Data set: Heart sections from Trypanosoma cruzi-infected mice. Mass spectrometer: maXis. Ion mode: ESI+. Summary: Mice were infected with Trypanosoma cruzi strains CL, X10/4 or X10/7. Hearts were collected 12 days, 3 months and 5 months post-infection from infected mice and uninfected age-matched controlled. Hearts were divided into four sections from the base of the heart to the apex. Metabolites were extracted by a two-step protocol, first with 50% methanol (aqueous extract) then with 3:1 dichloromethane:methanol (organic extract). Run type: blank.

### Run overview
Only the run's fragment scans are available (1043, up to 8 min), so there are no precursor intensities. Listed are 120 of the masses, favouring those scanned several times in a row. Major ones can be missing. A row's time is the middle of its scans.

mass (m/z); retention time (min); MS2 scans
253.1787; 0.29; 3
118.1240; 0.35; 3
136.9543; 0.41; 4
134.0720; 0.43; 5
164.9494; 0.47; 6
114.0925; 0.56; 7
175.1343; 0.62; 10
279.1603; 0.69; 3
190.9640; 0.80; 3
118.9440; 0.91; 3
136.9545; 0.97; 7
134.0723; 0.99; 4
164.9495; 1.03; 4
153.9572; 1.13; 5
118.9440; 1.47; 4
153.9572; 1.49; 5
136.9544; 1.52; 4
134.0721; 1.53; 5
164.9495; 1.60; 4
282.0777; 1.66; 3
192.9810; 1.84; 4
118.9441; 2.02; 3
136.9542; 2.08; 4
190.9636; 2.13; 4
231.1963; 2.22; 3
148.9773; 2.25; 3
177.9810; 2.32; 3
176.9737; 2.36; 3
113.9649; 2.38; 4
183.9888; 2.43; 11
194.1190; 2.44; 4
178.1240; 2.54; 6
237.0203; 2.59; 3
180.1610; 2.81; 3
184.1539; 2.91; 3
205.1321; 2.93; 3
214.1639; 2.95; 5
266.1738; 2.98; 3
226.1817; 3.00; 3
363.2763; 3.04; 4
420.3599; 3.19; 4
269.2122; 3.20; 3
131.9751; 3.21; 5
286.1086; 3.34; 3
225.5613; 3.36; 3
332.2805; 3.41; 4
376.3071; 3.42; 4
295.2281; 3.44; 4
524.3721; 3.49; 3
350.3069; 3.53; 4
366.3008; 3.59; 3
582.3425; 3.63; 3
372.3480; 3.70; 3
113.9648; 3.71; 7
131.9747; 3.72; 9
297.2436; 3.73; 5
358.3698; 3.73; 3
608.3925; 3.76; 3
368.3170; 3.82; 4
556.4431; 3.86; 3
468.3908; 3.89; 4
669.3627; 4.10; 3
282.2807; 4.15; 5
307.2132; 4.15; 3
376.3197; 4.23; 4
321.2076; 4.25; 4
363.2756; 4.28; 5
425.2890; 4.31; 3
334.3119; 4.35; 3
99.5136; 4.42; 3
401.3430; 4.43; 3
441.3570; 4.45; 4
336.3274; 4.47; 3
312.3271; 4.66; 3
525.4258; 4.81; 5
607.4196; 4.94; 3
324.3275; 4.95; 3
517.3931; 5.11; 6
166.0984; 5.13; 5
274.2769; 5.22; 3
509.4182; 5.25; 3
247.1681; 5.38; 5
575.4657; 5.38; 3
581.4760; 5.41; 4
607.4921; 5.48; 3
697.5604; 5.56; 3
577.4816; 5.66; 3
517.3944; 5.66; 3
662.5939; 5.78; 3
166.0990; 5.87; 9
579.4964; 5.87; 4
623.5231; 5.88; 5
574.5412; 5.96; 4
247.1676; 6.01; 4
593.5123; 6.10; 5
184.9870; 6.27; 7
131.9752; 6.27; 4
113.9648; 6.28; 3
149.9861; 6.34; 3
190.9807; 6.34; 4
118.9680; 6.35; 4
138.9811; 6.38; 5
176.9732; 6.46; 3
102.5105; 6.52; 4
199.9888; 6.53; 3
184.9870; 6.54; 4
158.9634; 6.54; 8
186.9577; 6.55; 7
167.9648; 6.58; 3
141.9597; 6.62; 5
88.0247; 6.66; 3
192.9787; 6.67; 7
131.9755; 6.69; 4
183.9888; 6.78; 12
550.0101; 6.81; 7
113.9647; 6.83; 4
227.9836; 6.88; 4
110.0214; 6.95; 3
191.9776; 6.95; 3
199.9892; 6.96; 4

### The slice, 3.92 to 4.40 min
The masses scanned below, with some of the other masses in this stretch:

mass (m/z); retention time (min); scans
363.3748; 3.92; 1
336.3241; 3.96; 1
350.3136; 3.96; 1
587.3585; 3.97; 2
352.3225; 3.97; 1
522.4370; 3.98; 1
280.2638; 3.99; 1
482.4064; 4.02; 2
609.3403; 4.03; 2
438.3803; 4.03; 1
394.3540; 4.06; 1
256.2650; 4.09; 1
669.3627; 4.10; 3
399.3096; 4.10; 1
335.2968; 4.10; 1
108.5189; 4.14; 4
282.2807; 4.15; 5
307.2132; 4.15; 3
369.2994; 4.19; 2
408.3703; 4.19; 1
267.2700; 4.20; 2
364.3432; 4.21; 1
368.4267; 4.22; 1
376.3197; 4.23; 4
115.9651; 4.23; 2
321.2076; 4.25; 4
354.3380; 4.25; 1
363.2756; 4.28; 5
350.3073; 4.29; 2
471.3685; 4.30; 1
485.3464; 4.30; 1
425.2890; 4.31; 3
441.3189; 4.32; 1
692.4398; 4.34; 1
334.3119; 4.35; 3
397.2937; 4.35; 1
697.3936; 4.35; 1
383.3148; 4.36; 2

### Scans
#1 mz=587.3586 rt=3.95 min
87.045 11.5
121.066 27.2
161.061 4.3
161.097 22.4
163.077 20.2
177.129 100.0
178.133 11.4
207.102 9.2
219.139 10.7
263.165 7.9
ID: Level 3: C34H50O8 | [M+H]+ | CC(C)(C)c1cc(CCC(=O)OCCOCCOCCOC(=O)CCc2cc(C)c(O)c(C(C)(C)C)c2)cc(C)c1O or isomer.
Peak formulas, by exact mass: 87.045 = C4H7O2+; 121.066 = C8H9O+; 161.097 = C11H13O+; 163.077 = C10H11O2+; 177.129 = C12H17O+; 219.139 = C14H19O2+

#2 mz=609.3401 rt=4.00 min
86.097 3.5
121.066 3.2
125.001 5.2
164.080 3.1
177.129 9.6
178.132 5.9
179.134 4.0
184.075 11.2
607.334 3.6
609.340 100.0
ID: Elutes with scan 1, and together they fit one molecule, C34H50O8, as [M+H]+ there and [M+Na]+ here. From this scan alone: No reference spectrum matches. No confident formula. Small ions: 86.097 C5H12N+.

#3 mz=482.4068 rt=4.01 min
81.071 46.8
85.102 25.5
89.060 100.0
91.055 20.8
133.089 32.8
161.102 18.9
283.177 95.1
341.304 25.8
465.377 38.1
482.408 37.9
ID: Best ion formula, uncertain: C25H56NO7+. The call may need more than this one scan.
Peak formulas, by exact mass: 81.071 = C6H9+; 85.102 = C6H13+; 91.055 = C7H7+; 283.177 = C12H27O7+ (loss of C13H29N); 465.377 = C25H53O7+ (loss of NH3); 482.408 = C25H56NO7+ (precursor)

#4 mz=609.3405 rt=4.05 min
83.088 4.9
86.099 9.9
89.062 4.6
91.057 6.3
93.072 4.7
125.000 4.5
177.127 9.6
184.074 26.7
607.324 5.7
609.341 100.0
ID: Comes out with scan 1, and together they fit one molecule, C34H50O8, as [M+H]+ there and [M+Na]+ here. Without that clue: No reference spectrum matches. No confident formula.

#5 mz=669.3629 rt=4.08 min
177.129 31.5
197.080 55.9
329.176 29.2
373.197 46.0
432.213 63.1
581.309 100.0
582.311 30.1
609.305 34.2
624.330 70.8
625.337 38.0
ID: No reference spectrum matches. No confident formula.

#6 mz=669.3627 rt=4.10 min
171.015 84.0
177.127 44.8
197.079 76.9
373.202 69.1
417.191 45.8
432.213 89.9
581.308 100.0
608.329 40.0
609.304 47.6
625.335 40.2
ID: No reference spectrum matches. No confident formula.

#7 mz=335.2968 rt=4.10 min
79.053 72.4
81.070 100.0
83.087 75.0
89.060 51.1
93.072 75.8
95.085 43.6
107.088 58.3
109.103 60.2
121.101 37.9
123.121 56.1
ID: Ion C22H39O2+, likely [M+H]+ of C22H38O2; structure open. Much of the strong signal is not assigned to this ion.

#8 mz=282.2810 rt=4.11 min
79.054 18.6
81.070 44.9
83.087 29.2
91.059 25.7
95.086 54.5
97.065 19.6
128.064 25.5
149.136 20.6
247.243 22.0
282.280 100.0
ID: Best ion formula, uncertain: C18H36NO+.

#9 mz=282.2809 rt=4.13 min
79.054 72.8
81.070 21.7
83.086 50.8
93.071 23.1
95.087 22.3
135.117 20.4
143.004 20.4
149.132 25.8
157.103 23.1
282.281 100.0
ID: Composition C18H36NO+; not identified further. This scan alone may not settle the call.

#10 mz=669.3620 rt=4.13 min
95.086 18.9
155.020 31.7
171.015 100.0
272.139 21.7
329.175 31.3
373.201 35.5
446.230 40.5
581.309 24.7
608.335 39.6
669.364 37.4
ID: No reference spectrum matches. No confident formula. Small ions: 95.086 C7H11+.

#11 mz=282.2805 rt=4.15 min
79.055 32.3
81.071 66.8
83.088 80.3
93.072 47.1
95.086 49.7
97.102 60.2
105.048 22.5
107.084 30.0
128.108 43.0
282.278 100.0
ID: Composition C18H36NO+; not identified further.
Peak formulas, by exact mass: 79.055 = C6H7+; 81.071 = C6H9+; 95.086 = C7H11+ (loss of C11H25NO); 97.102 = C7H13+ (loss of C11H23NO); 107.084 = C8H11+; 128.108 = C7H14NO+ (loss of C11H22); 282.278 = C18H36NO+ (precursor)

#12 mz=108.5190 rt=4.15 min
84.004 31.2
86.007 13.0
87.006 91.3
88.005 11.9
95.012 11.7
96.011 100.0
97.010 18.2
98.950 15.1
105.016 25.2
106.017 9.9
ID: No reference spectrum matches. No confident formula.

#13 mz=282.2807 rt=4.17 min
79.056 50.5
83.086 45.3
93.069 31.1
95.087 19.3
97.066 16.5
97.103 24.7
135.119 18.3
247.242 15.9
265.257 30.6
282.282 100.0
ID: Composition C18H36NO+; not identified further.
Peak formulas, by exact mass: 79.056 = C6H7+; 83.086 = C6H11+ (loss of C12H25NO); 93.069 = C7H9+; 95.087 = C7H11+ (loss of C11H25NO); 97.066 = C6H9O+ (loss of C12H27N); 97.103 = C7H13+ (loss of C11H23NO); 247.242 = C18H31+ (loss of H2O + NH3); 282.282 = C18H36NO+ (precursor)

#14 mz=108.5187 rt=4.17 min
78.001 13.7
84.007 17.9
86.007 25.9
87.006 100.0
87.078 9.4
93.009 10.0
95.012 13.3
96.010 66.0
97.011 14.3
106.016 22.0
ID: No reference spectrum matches. No confident formula.

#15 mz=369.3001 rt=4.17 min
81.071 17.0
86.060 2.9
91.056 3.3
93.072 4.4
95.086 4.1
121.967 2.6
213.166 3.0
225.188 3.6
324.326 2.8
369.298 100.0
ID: Best ion formula, uncertain: C22H41O4+.

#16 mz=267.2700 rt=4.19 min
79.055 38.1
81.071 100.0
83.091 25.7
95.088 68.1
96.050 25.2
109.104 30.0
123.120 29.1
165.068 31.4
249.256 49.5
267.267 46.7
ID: Best ion formula, uncertain: C18H35O+. Much of the strong signal is not assigned to this ion.

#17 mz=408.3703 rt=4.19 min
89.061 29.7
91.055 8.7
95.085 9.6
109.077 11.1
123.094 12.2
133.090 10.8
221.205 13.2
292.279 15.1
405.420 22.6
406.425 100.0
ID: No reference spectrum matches. No confident formula. Small ions: 109.077 C6H9N2+, 91.055 C7H7+, 89.061 C4H9O2+.

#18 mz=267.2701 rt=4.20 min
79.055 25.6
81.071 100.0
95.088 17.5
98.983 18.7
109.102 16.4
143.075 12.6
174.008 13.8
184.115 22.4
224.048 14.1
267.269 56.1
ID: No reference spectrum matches. No confident formula. Small ions: 109.102 C8H13+, 81.071 C6H9+.

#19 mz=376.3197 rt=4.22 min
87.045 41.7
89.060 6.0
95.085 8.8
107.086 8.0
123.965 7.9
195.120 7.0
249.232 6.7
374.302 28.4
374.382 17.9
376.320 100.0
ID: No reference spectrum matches. No confident formula. Small ions: 89.060 C4H9O2+, 87.045 C4H7O2+.

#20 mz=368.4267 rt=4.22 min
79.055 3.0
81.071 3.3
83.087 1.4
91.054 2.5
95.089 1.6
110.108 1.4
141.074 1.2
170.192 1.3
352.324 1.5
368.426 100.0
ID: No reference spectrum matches. Formula candidates: C25H54N+, score 0.32. Small ions: 170.192 C11H24N+, 83.087 C6H11+, 81.071 C6H9+, 79.055 C6H7+.

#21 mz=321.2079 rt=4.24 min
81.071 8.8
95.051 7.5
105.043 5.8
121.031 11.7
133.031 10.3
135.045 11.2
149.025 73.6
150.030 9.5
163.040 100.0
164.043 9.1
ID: Ion C19H29O4+, likely [M+H]+ of C19H28O4; structure open. Class: Benzene and substituted derivatives.
Peak formulas, by exact mass: 81.071 = C6H9+; 135.045 = C8H7O2+ (loss of C11H22O2); 149.025 = C8H5O3+ (loss of C11H24O); 163.040 = C9H7O3+ (loss of C10H22O)

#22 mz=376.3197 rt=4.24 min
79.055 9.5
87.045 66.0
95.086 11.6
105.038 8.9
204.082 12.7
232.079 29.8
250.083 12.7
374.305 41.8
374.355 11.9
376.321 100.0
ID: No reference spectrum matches. No confident formula. Small ions: 87.045 C4H7O2+, 79.055 C6H7+.

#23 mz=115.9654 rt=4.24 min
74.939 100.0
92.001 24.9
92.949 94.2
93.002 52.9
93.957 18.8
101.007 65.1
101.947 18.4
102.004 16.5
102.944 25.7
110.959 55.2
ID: Likely inorganic or metal-containing ion.

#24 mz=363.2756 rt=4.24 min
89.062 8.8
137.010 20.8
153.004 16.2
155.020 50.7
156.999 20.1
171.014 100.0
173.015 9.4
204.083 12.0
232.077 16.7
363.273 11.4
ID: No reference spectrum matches. No confident formula.

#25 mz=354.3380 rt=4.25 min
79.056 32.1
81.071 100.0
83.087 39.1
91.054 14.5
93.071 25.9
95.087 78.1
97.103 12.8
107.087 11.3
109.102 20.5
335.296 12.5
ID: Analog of NAE 16:1; mass difference +56.0626, +C4H8. That gives C22H43NO2 ([M+H]+). Treat the relationship as a lead only.
Peak formulas, by exact mass: 79.056 = C6H7+; 81.071 = C6H9+; 83.087 = C6H11+; 91.054 = C7H7+; 93.071 = C7H9+; 95.087 = C7H11+; 97.103 = C7H13+; 107.087 = C8H11+; 109.102 = C8H13+

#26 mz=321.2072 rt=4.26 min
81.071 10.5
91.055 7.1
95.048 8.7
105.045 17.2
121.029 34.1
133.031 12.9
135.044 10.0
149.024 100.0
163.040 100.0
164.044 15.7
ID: Ion C19H29O4+, likely [M+H]+ of C19H28O4; structure open. Class: Benzene and substituted derivatives.
Peak formulas, by exact mass: 81.071 = C6H9+; 91.055 = C7H7+; 95.048 = C6H7O+; 121.029 = C7H5O2+; 135.044 = C8H7O2+ (loss of C11H22O2); 149.024 = C8H5O3+ (loss of C11H24O); 163.040 = C9H7O3+ (loss of C10H22O)

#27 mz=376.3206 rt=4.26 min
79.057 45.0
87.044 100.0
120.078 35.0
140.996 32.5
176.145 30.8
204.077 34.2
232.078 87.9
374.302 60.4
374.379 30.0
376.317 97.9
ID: Elutes with scan 25, and the two masses fit one molecule, C22H43NO2, as [M+H]+ there and [M+Na]+ here. From this scan alone: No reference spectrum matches. No confident formula. Small ions: 87.044 C4H7O2+.

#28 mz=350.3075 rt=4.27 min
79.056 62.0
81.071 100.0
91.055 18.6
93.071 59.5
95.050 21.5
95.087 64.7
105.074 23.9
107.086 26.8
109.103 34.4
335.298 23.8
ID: Composition C22H40NO2+; not identified further.
Peak formulas, by exact mass: 79.056 = C6H7+; 81.071 = C6H9+; 91.055 = C7H7+; 93.071 = C7H9+; 95.050 = C6H7O+; 95.087 = C7H11+; 107.086 = C8H11+

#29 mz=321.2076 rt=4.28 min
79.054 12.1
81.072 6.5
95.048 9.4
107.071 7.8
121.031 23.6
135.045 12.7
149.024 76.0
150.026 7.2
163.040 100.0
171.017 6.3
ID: Ion C19H29O4+, likely [M+H]+ of C19H28O4; structure open. Class: Benzene and substituted derivatives.
Peak formulas, by exact mass: 79.054 = C6H7+; 95.048 = C6H7O+; 107.071 = C4H11O3+; 135.045 = C8H7O2+ (loss of C11H22O2); 149.024 = C8H5O3+ (loss of C11H24O); 163.040 = C9H7O3+ (loss of C10H22O)

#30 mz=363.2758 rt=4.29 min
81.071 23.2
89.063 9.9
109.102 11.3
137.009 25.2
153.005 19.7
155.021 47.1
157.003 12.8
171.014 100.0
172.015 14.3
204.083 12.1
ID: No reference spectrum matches. No confident formula. Small ions: 109.102 C8H13+, 81.071 C6H9+.

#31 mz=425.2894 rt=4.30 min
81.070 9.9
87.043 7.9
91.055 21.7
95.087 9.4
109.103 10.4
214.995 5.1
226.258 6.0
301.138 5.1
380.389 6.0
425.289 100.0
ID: Best ion formula, uncertain: C24H41O6+.

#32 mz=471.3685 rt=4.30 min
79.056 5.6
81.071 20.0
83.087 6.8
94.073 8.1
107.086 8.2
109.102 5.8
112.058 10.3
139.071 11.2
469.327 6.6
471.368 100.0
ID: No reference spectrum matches. No confident formula. Small ions: 109.102 C8H13+, 107.086 C8H11+, 83.087 C6H11+, 81.071 C6H9+.

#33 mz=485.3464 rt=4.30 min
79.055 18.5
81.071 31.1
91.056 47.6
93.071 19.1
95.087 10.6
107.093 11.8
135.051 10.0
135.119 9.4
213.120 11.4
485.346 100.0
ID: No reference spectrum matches. No confident formula. Small ions: 135.119 C10H15+, 95.087 C7H11+, 93.071 C7H9+, 81.071 C6H9+, 79.055 C6H7+.

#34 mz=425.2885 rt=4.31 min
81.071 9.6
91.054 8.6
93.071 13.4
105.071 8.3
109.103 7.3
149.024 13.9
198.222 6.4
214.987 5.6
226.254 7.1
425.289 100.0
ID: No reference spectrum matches. No confident formula. Small ions: 109.103 C8H13+, 105.071 C8H9+, 93.071 C7H9+, 81.071 C6H9+.

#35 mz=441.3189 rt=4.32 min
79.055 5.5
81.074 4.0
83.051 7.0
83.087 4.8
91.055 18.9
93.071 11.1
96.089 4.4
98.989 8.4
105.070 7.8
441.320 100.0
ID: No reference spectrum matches. No confident formula. Small ions: 93.071 C7H9+, 83.087 C6H11+, 83.051 C5H7O+, 79.055 C6H7+.

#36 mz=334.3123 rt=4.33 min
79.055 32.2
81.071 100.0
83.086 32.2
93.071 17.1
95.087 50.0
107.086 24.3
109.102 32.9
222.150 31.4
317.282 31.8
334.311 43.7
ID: Best ion formula, uncertain: C22H40NO+.
Peak formulas, by exact mass: 79.055 = C6H7+; 81.071 = C6H9+; 83.086 = C6H11+; 93.071 = C7H9+; 95.087 = C7H11+; 107.086 = C8H11+; 109.102 = C8H13+; 317.282 = C22H37O+ (loss of NH3); 334.311 = C22H40NO+ (precursor)

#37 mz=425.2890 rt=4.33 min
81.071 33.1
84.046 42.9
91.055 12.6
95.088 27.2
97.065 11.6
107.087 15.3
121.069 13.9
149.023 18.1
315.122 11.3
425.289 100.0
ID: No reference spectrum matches. No confident formula. Small ions: 91.055 C7H7+, 84.046 C4H6NO+, 81.071 C6H9+.

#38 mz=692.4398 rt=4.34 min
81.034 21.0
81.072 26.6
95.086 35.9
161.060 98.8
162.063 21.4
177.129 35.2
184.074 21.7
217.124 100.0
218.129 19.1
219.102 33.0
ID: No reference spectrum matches. No confident formula. Small ions: 95.086 C7H11+.

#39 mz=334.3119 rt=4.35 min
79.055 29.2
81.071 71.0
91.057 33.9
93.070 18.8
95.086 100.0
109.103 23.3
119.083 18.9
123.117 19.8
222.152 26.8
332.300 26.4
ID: Best ion formula, uncertain: C22H40NO+.
Peak formulas, by exact mass: 79.055 = C6H7+; 81.071 = C6H9+; 93.070 = C7H9+; 95.086 = C7H11+; 109.103 = C8H13+; 123.117 = C9H15+

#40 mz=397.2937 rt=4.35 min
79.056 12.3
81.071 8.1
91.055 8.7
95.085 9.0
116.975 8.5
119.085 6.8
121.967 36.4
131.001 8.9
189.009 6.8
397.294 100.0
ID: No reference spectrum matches. No confident formula. Small ions: 91.055 C7H7+, 81.071 C6H9+, 79.056 C6H7+.

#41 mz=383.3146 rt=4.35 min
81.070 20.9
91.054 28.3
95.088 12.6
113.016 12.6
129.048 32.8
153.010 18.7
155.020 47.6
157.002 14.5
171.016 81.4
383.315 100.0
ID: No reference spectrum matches. No confident formula. Small ions: 91.054 C7H7+, 81.070 C6H9+.

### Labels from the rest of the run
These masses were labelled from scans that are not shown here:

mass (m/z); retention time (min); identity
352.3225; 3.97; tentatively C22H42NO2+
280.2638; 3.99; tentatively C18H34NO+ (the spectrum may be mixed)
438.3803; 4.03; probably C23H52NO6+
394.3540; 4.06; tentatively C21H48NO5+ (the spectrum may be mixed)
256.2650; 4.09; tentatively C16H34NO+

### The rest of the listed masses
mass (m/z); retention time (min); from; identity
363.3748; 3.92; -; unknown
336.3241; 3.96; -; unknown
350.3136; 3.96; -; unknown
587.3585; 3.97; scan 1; tentatively Cc1cc(CCC(=O)OCCOCCOCCOC(=O)CCc2cc(C)c(O)c(C(C)(C)C)c2)cc(C(C)(C)C)c1O or an isomer, C34H50O8 [M+H]+, usually a lab contaminant
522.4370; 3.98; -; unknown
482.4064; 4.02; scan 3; tentatively C25H56NO7+
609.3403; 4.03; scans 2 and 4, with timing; probably [M+Na]+ of the molecule that gives 587.3585 (C34H50O8), usually a lab contaminant
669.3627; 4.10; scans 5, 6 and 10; unknown
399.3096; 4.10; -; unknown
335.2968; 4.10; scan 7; probably C22H38O2 [M+H]+ (the spectrum may be mixed)
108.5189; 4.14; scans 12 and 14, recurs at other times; unknown (perhaps background, or a peak's tail)
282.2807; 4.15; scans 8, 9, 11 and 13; tentatively C18H36NO+
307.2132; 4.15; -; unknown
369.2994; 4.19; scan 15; tentatively C22H41O4+
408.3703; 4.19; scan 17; unknown
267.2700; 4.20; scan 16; tentatively C18H35O+ (the spectrum may be mixed)
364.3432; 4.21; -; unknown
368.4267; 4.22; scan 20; unknown
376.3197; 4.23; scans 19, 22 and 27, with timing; probably [M+Na]+ of the molecule that gives 354.3380 (C22H43NO2)
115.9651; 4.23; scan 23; probably an inorganic or metal-containing ion
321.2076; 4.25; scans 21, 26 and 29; probably C19H28O4 [M+H]+
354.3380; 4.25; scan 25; probably C22H43NO2 [M+H]+
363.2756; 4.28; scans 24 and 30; unknown
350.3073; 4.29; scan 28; C22H40NO2+
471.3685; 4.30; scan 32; unknown
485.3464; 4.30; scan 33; unknown
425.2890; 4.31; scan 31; tentatively C24H41O6+
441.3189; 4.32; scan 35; unknown
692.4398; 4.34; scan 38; unknown
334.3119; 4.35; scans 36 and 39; tentatively C22H40NO+
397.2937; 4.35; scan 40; unknown
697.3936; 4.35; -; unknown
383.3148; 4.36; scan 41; unknown

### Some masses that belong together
- At 3.97 min, 2 masses probably come from one molecule, tentatively Cc1cc(CCC(=O)OCCOCCOCCOC(=O)CCc2cc(C)c(O)c(C(C)(C)C)c2)cc(C(C)(C)C)c1O or an isomer (C34H50O8), usually a lab contaminant: 587.3585 [M+H]+ and 609.3403 [M+Na]+.
- At 4.25 min, 2 masses probably come from one molecule, C22H43NO2: 354.3380 [M+H]+ and 376.3197 [M+Na]+.